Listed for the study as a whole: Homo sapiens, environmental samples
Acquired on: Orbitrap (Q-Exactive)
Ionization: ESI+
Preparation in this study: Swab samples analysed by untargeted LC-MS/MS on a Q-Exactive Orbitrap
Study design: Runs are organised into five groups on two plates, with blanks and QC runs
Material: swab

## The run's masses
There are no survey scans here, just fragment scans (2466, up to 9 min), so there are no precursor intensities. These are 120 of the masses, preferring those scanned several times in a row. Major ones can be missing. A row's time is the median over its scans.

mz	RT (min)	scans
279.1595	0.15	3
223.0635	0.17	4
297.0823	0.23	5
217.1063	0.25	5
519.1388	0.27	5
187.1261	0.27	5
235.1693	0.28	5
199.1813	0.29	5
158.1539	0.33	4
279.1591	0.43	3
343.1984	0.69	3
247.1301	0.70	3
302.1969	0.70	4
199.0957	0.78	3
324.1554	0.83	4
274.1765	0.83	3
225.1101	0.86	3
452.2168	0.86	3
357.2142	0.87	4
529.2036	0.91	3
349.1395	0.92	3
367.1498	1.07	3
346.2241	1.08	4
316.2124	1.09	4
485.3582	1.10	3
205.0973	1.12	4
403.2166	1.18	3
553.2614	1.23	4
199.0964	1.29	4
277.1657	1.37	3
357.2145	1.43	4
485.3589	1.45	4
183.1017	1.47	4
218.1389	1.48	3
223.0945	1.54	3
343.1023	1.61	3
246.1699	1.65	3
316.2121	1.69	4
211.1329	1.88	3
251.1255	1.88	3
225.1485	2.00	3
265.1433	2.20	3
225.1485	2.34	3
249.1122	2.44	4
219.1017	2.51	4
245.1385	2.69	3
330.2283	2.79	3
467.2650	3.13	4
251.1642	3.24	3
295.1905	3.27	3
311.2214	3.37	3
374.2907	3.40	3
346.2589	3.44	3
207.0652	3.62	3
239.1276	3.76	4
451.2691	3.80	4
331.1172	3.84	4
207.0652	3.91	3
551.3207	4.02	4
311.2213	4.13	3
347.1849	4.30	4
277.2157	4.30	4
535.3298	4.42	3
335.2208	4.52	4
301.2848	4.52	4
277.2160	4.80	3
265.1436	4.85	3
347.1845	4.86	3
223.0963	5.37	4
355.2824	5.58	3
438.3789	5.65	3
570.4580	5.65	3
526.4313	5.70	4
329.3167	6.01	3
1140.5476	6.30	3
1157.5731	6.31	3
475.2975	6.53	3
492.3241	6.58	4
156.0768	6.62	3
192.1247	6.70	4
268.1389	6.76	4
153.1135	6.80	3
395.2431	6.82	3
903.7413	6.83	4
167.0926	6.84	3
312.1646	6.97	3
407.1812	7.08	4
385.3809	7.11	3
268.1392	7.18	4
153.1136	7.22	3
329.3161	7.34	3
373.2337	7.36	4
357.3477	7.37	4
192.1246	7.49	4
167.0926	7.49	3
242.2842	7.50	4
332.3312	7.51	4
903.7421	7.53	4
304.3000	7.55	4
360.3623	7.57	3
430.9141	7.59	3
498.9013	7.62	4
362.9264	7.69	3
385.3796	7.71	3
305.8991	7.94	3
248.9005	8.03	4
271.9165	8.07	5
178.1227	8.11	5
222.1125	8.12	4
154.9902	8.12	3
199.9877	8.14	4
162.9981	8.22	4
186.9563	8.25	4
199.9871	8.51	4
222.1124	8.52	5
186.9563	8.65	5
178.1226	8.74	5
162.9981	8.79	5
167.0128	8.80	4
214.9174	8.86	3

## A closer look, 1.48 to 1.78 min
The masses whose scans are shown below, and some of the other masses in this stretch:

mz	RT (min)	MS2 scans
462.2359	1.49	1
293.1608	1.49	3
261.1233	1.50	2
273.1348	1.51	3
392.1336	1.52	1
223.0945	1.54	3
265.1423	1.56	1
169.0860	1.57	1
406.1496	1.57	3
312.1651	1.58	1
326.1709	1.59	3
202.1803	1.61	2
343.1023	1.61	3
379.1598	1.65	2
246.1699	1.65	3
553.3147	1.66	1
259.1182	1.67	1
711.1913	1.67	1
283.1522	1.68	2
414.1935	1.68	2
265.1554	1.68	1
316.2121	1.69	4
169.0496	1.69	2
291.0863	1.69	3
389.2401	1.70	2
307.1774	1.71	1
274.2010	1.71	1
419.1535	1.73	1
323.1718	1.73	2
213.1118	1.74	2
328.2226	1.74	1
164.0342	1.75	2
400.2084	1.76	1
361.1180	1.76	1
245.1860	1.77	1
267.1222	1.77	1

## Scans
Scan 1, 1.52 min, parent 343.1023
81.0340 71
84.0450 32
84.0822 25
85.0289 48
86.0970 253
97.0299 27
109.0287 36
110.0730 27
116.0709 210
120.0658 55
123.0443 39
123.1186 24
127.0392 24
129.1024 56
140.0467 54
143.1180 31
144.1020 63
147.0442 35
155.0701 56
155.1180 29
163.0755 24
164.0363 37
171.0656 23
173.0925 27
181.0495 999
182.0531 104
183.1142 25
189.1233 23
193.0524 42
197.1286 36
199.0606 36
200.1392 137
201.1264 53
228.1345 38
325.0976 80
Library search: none. No confident formula. Neutral losses: C6H10O5 to 181.0495. By mass alone: 129.1024 C6H13N2O+, 120.0658 C4H10NO3+, 116.0709 C5H10NO2+, 86.0970 C5H12N+, 81.0340 C5H5O+.

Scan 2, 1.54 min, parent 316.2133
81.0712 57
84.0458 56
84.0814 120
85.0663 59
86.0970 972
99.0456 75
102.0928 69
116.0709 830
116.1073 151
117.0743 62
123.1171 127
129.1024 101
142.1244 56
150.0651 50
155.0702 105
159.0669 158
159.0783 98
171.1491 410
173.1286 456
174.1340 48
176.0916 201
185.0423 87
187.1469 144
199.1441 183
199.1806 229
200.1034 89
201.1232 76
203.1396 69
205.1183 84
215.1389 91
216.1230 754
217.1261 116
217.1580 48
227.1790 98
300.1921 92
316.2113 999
Best ion formula, uncertain: C16H30NO5+. A better scan would help confirm this.
Ranked candidates for C16H29NO5 [M+H]+: COC(=O)CCC(=O)OCCN1C(C)(C)CC(O)CC1(C)C 13%; C=C(CC(=O)OC)OOCCN1C(C)(C)CC(O)CC1(C)C 12%; not listed 75%
Peak formulas, by exact mass: 84.0814 C5H10N+; 86.0970 C5H12N+; 116.0709 C5H10NO2+; 116.1073 C6H14NO+; 123.1171 C9H15+ (C7H15NO5 lost); 155.0702 C8H11O3+ (C8H19NO2 lost); 176.0916 C7H14NO4+ (C9H16O lost); 216.1230 C10H18NO4+ (C6H12O lost); 217.1580 C15H21O+; 316.2113 C16H30NO5+ (precursor)

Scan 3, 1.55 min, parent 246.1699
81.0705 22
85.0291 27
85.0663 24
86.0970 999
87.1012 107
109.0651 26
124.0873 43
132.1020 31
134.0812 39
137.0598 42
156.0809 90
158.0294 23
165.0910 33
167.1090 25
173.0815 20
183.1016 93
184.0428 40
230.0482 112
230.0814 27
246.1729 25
Composition C12H24NO4+; not identified further. Class: Carboxylic acids and derivatives.
Peak formulas, by exact mass: 86.0970 C5H12N+ (C7H12O4 lost); 183.1016 C10H15O3+; 246.1729 C12H24NO4+ (precursor)

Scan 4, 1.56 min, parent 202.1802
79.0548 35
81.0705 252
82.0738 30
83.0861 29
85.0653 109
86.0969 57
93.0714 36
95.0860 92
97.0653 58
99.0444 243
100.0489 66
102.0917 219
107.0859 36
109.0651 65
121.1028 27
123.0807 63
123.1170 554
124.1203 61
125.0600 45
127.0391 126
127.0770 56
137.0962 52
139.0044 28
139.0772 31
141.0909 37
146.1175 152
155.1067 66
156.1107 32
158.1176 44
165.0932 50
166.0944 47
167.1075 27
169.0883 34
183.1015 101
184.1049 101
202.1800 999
Composition C11H24NO2+; not identified further.
Peak formulas, by exact mass: 79.0548 C6H7+; 81.0705 C6H9+; 83.0861 C6H11+ (C5H13NO2 lost); 85.0653 C5H9O+ (C6H15NO lost); 95.0860 C7H11+; 97.0653 C6H9O+; 99.0444 C5H7O2+; 107.0859 C8H11+; 109.0651 C7H9O+; 123.1170 C9H15+; 158.1176 C8H16NO2+ (C3H8 lost); 202.1800 C11H24NO2+ (precursor)

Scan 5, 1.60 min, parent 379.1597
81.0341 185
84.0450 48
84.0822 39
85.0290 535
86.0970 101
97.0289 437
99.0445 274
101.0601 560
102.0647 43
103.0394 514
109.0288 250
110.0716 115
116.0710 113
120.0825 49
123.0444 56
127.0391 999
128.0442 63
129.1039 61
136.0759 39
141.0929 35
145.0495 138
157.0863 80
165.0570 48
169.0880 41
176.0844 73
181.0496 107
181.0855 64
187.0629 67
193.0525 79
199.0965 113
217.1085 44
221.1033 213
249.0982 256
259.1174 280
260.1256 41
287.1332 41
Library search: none. No confident formula. Neutral losses: C6H12O6 to 199.0965. By mass alone: 157.0863 C8H13O3+, 127.0391 C6H7O3+, 123.0444 C7H7O2+, 116.0710 C5H10NO2+, 109.0288 C6H5O2+, 103.0394 C4H7O3+, 101.0601 C5H9O2+, 99.0445 C5H7O2+, 97.0289 C5H5O2+, 86.0970 C5H12N+, 85.0290 C4H5O2+, 81.0341 C5H5O+.

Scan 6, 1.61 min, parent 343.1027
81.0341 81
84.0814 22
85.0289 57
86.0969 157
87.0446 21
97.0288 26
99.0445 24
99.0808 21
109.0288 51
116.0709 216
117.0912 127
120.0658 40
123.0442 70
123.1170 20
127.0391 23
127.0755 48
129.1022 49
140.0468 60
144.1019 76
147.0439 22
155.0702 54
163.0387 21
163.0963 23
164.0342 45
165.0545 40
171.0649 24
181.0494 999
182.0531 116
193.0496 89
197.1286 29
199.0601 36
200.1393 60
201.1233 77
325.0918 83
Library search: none. No confident formula. Neutral losses: C6H10O5 to 181.0494. By mass alone: 155.0702 C8H11O3+, 123.0442 C7H7O2+, 117.0912 C6H13O2+, 116.0709 C5H10NO2+, 109.0288 C6H5O2+, 86.0969 C5H12N+, 85.0289 C4H5O2+, 81.0341 C5H5O+.

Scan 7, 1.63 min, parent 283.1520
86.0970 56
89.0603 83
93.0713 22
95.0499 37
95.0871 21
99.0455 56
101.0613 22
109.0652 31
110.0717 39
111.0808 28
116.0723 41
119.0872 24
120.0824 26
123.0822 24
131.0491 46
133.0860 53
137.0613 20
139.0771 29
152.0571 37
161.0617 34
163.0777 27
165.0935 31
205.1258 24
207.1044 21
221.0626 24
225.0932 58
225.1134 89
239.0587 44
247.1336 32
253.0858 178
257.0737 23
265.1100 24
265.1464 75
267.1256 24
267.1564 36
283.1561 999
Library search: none. No confident formula. By mass alone: 111.0808 C7H11O+, 89.0603 C4H9O2+, 86.0970 C5H12N+.

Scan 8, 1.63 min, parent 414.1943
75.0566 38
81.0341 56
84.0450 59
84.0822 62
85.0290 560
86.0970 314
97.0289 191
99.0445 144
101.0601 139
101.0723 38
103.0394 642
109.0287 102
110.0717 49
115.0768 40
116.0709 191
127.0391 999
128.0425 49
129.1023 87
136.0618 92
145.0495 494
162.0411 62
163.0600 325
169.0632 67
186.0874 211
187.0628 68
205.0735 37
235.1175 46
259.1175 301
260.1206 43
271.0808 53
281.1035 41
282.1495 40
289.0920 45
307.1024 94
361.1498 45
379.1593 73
Composition C16H32NO11+; not identified further.
Peak formulas, by exact mass: 81.0341 C5H5O+; 85.0290 C4H5O2+; 97.0289 C5H5O2+; 99.0445 C5H7O2+; 101.0601 C5H9O2+; 103.0394 C4H7O3+; 109.0287 C6H5O2+; 127.0391 C6H7O3+; 145.0495 C6H9O4+; 163.0600 C6H11O5+; 235.1175 C10H19O6+ (C6H13NO5 lost); 281.1035 C14H17O6+; 361.1498 C16H25O9+ (2 H2O + NH3 lost); 379.1593 C16H27O10+ (H2O + NH3 lost)

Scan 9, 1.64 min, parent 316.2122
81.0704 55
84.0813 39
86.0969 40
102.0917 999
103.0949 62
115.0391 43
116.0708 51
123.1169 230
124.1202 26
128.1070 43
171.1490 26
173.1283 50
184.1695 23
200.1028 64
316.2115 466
Ion C16H30NO5+, likely [M+H]+ of C16H29NO5; structure open. Class: Fatty Acyls.
Ranked candidates for C16H29NO5 [M+H]+: COC(=O)CCC(=O)OCCN1C(C)(C)CC(O)CC1(C)C 11%; CC1(C)CC(OC(=O)CCCC(=O)O)CC(C)(C)N1CCO (in silico) 3%; COC(=O)CCC(=O)OC1CC(C)(C)N(CCO)C(C)(C)C1 (in silico) 3%; not listed 83%
Peak formulas, by exact mass: 81.0704 C6H9+; 86.0969 C5H12N+; 102.0917 C5H12NO+; 115.0391 C5H7O3+; 116.0708 C5H10NO2+; 123.1169 C9H15+ (C7H15NO5 lost); 128.1070 C7H14NO+ (C9H16O4 lost); 316.2115 C16H30NO5+ (precursor)

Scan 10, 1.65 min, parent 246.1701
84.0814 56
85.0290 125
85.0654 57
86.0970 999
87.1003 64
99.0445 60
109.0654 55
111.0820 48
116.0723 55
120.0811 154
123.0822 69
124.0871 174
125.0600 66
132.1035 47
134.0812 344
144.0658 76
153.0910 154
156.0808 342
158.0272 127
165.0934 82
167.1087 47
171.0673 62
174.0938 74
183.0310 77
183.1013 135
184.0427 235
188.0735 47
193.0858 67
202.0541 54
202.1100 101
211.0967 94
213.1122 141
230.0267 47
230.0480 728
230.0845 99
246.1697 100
Best ion formula, uncertain: C12H24NO4+.
Peak formulas, by exact mass: 84.0814 C5H10N+ (C7H14O4 lost); 85.0290 C4H5O2+ (C8H19NO2 lost); 85.0654 C5H9O+ (C7H15NO3 lost); 86.0970 C5H12N+ (C7H12O4 lost); 99.0445 C5H7O2+ (C7H17NO2 lost); 109.0654 C7H9O+; 120.0811 C8H10N+; 125.0600 C7H9O2+; 134.0812 C5H12NO3+ (C7H12O lost); 144.0658 C6H10NO3+ (C6H14O lost); 153.0910 C9H13O2+; 183.1013 C10H15O3+; 246.1697 C12H24NO4+ (precursor)

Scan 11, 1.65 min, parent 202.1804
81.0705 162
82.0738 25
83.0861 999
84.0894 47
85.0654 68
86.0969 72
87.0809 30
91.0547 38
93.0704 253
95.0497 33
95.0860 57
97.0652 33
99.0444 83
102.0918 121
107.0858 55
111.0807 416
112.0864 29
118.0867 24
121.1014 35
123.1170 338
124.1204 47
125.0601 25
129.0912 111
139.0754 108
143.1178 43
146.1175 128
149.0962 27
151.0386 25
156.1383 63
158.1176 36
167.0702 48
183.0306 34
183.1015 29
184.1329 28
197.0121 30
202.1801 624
Ion C11H24NO2+, likely [M+NH4]+ of C11H20O2; structure open.
Peak formulas, by exact mass: 81.0705 C6H9+; 83.0861 C6H11+ (C5H13NO2 lost); 85.0654 C5H9O+ (C6H15NO lost); 93.0704 C7H9+; 95.0860 C7H11+; 99.0444 C5H7O2+; 107.0858 C8H11+; 111.0807 C7H11O+; 123.1170 C9H15+; 129.0912 C7H13O2+ (C4H11N lost); 156.1383 C9H18NO+ (C2H6O lost); 202.1801 C11H24NO2+ (precursor)

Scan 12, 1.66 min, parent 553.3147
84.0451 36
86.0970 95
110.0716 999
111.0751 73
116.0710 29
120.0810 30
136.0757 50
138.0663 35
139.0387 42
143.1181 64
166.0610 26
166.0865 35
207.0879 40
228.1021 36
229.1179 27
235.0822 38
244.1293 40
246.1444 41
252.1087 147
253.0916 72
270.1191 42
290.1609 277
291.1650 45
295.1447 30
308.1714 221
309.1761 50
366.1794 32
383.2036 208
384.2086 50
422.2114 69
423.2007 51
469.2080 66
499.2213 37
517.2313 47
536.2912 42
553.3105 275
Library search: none. No confident formula. By mass alone: 143.1181 C7H15N2O+, 136.0757 C8H10NO+, 86.0970 C5H12N+.

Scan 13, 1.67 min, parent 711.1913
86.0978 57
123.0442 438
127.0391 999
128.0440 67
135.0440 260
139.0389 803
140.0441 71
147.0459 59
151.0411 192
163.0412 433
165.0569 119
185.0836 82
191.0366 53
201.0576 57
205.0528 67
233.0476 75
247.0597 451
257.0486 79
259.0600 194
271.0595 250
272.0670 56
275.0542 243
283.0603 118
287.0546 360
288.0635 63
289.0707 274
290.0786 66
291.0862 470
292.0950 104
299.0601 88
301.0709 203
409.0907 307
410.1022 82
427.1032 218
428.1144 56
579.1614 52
Ion C35H35O16+, likely [M+H]+ of C35H34O16; structure open. Class: Flavonoids.
Ranked candidates for C35H34O16 [M+H]+: Oc1cc(O)c2c(c1)OC(c1ccc(O)c(O)c1)C(OC1OCC(O)C(O)C1O)C2c1c(O)cc(O)c2c1OC(c1ccc(O)c(O)c1)C(O)C2 (in silico) 16%; Oc1cc(O)c2c(c1)OC(c1ccc(O)c(O)c1)C(O)C2c1c(OC2OCC(O)C(O)C2O)cc(O)c2c1OC(c1ccc(O)c(O)c1)C(O)C2 6%; not listed 78%
Peak formulas, by exact mass: 123.0442 C7H7O2+; 127.0391 C6H7O3+; 135.0440 C8H7O2+; 139.0389 C7H7O3+; 247.0597 C13H11O5+; 259.0600 C14H11O5+; 271.0595 C15H11O5+; 275.0542 C14H11O6+; 283.0603 C16H11O5+; 287.0546 C15H11O6+; 289.0707 C15H13O6+; 291.0862 C15H15O6+; 292.0950 C15H16O6+•; 299.0601 C9H15O11+; 301.0709 C16H13O6+; 409.0907 C22H17O8+; 427.1032 C22H19O9+

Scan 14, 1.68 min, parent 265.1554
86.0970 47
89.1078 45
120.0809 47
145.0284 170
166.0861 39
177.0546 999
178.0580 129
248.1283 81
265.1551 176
Feruloylputrescine, COc1cc(C=CC(=O)NCCCCN)ccc1O; C14H20N2O3, [M+H]+. No standard was run. Class: Cinnamic acids and derivatives.
Ranked candidates for C14H20N2O3 [M+H]+: Feruloylputrescine, COc1cc(C=CC(=O)NCCCCN)ccc1O 98%; not listed 2%
Peak formulas, by exact mass: 86.0970 C5H12N+ (C9H9NO3 lost); 89.1078 C4H13N2+ (*NCCCCN); 120.0809 C8H10N+ (C6H11NO3 lost); 145.0284 C9H5O2+; 177.0546 C10H9O3+ feruloyl acylium; 248.1283 C14H18NO3+ (NH3 lost); 265.1551 C14H21N2O3+ (precursor)

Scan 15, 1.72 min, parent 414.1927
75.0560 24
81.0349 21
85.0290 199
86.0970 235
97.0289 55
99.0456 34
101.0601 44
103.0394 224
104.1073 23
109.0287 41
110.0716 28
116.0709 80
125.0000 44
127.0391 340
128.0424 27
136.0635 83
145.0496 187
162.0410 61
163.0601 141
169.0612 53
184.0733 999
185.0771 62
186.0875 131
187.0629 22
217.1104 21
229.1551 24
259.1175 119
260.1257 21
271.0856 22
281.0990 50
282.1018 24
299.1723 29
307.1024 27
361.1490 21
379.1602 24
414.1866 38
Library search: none. No confident formula. By mass alone: 169.0612 C7H9N2O3+, 127.0391 C6H7O3+, 116.0709 C5H10NO2+, 103.0394 C4H7O3+, 97.0289 C5H5O2+, 86.0970 C5H12N+, 85.0290 C4H5O2+.

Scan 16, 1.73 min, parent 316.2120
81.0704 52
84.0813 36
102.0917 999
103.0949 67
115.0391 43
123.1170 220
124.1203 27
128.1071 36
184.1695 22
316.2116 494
Ion C16H30NO5+, likely [M+H]+ of C16H29NO5; structure open. Class: Fatty Acyls.
Ranked candidates for C16H29NO5 [M+H]+: COC(=O)CCC(=O)OCCN1C(C)(C)CC(O)CC1(C)C 11%; CC1(C)CC(OC(=O)CCCC(=O)O)CC(C)(C)N1CCO (in silico) 3%; COC(=O)CCC(=O)OC1CC(C)(C)N(CCO)C(C)(C)C1 (in silico) 3%; not listed 83%
Peak formulas, by exact mass: 81.0704 C6H9+; 102.0917 C5H12NO+; 115.0391 C5H7O3+; 123.1170 C9H15+ (C7H15NO5 lost); 316.2116 C16H30NO5+ (precursor)

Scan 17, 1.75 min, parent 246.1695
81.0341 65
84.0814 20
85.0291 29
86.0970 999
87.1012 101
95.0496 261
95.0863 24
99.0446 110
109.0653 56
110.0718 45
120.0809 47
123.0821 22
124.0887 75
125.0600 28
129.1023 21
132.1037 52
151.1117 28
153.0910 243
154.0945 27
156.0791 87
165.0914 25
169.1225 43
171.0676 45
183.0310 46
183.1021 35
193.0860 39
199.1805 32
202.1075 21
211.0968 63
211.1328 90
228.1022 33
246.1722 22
Composition C12H24NO4+; not identified further.
Peak formulas, by exact mass: 81.0341 C5H5O+; 95.0496 C6H7O+; 99.0446 C5H7O2+ (C7H17NO2 lost); 109.0653 C7H9O+; 153.0910 C9H13O2+; 169.1225 C10H17O2+ (C2H7NO2 lost); 211.1328 C12H19O3+ (H2O + NH3 lost); 246.1722 C12H24NO4+ (precursor)

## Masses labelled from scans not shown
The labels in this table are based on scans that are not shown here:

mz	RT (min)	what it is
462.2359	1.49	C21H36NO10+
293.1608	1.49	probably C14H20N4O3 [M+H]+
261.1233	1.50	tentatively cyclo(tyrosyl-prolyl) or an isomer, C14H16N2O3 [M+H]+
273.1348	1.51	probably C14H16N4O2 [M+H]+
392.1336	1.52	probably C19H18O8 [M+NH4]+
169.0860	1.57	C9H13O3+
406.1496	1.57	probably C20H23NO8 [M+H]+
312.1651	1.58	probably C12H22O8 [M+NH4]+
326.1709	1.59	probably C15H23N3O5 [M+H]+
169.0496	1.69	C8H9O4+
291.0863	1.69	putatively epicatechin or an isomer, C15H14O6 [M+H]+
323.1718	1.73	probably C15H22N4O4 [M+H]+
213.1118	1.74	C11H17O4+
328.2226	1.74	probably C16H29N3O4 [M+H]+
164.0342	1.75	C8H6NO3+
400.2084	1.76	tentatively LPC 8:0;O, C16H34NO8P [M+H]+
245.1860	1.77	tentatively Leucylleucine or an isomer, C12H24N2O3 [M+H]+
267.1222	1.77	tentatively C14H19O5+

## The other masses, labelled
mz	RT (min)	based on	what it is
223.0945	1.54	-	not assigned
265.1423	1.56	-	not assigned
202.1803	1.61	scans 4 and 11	probably C11H20O2 [M+NH4]+
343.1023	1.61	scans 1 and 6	not assigned
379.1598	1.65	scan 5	not assigned
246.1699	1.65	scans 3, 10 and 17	C12H24NO4+
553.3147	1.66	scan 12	not assigned
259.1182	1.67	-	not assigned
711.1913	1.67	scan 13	probably C35H34O16 [M+H]+
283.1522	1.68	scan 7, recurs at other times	not assigned (perhaps background, or a peak's tail)
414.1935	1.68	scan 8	C16H32NO11+
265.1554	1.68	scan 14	Feruloylputrescine, C14H20N2O3 [M+H]+
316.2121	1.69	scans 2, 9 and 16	probably C16H29NO5 [M+H]+
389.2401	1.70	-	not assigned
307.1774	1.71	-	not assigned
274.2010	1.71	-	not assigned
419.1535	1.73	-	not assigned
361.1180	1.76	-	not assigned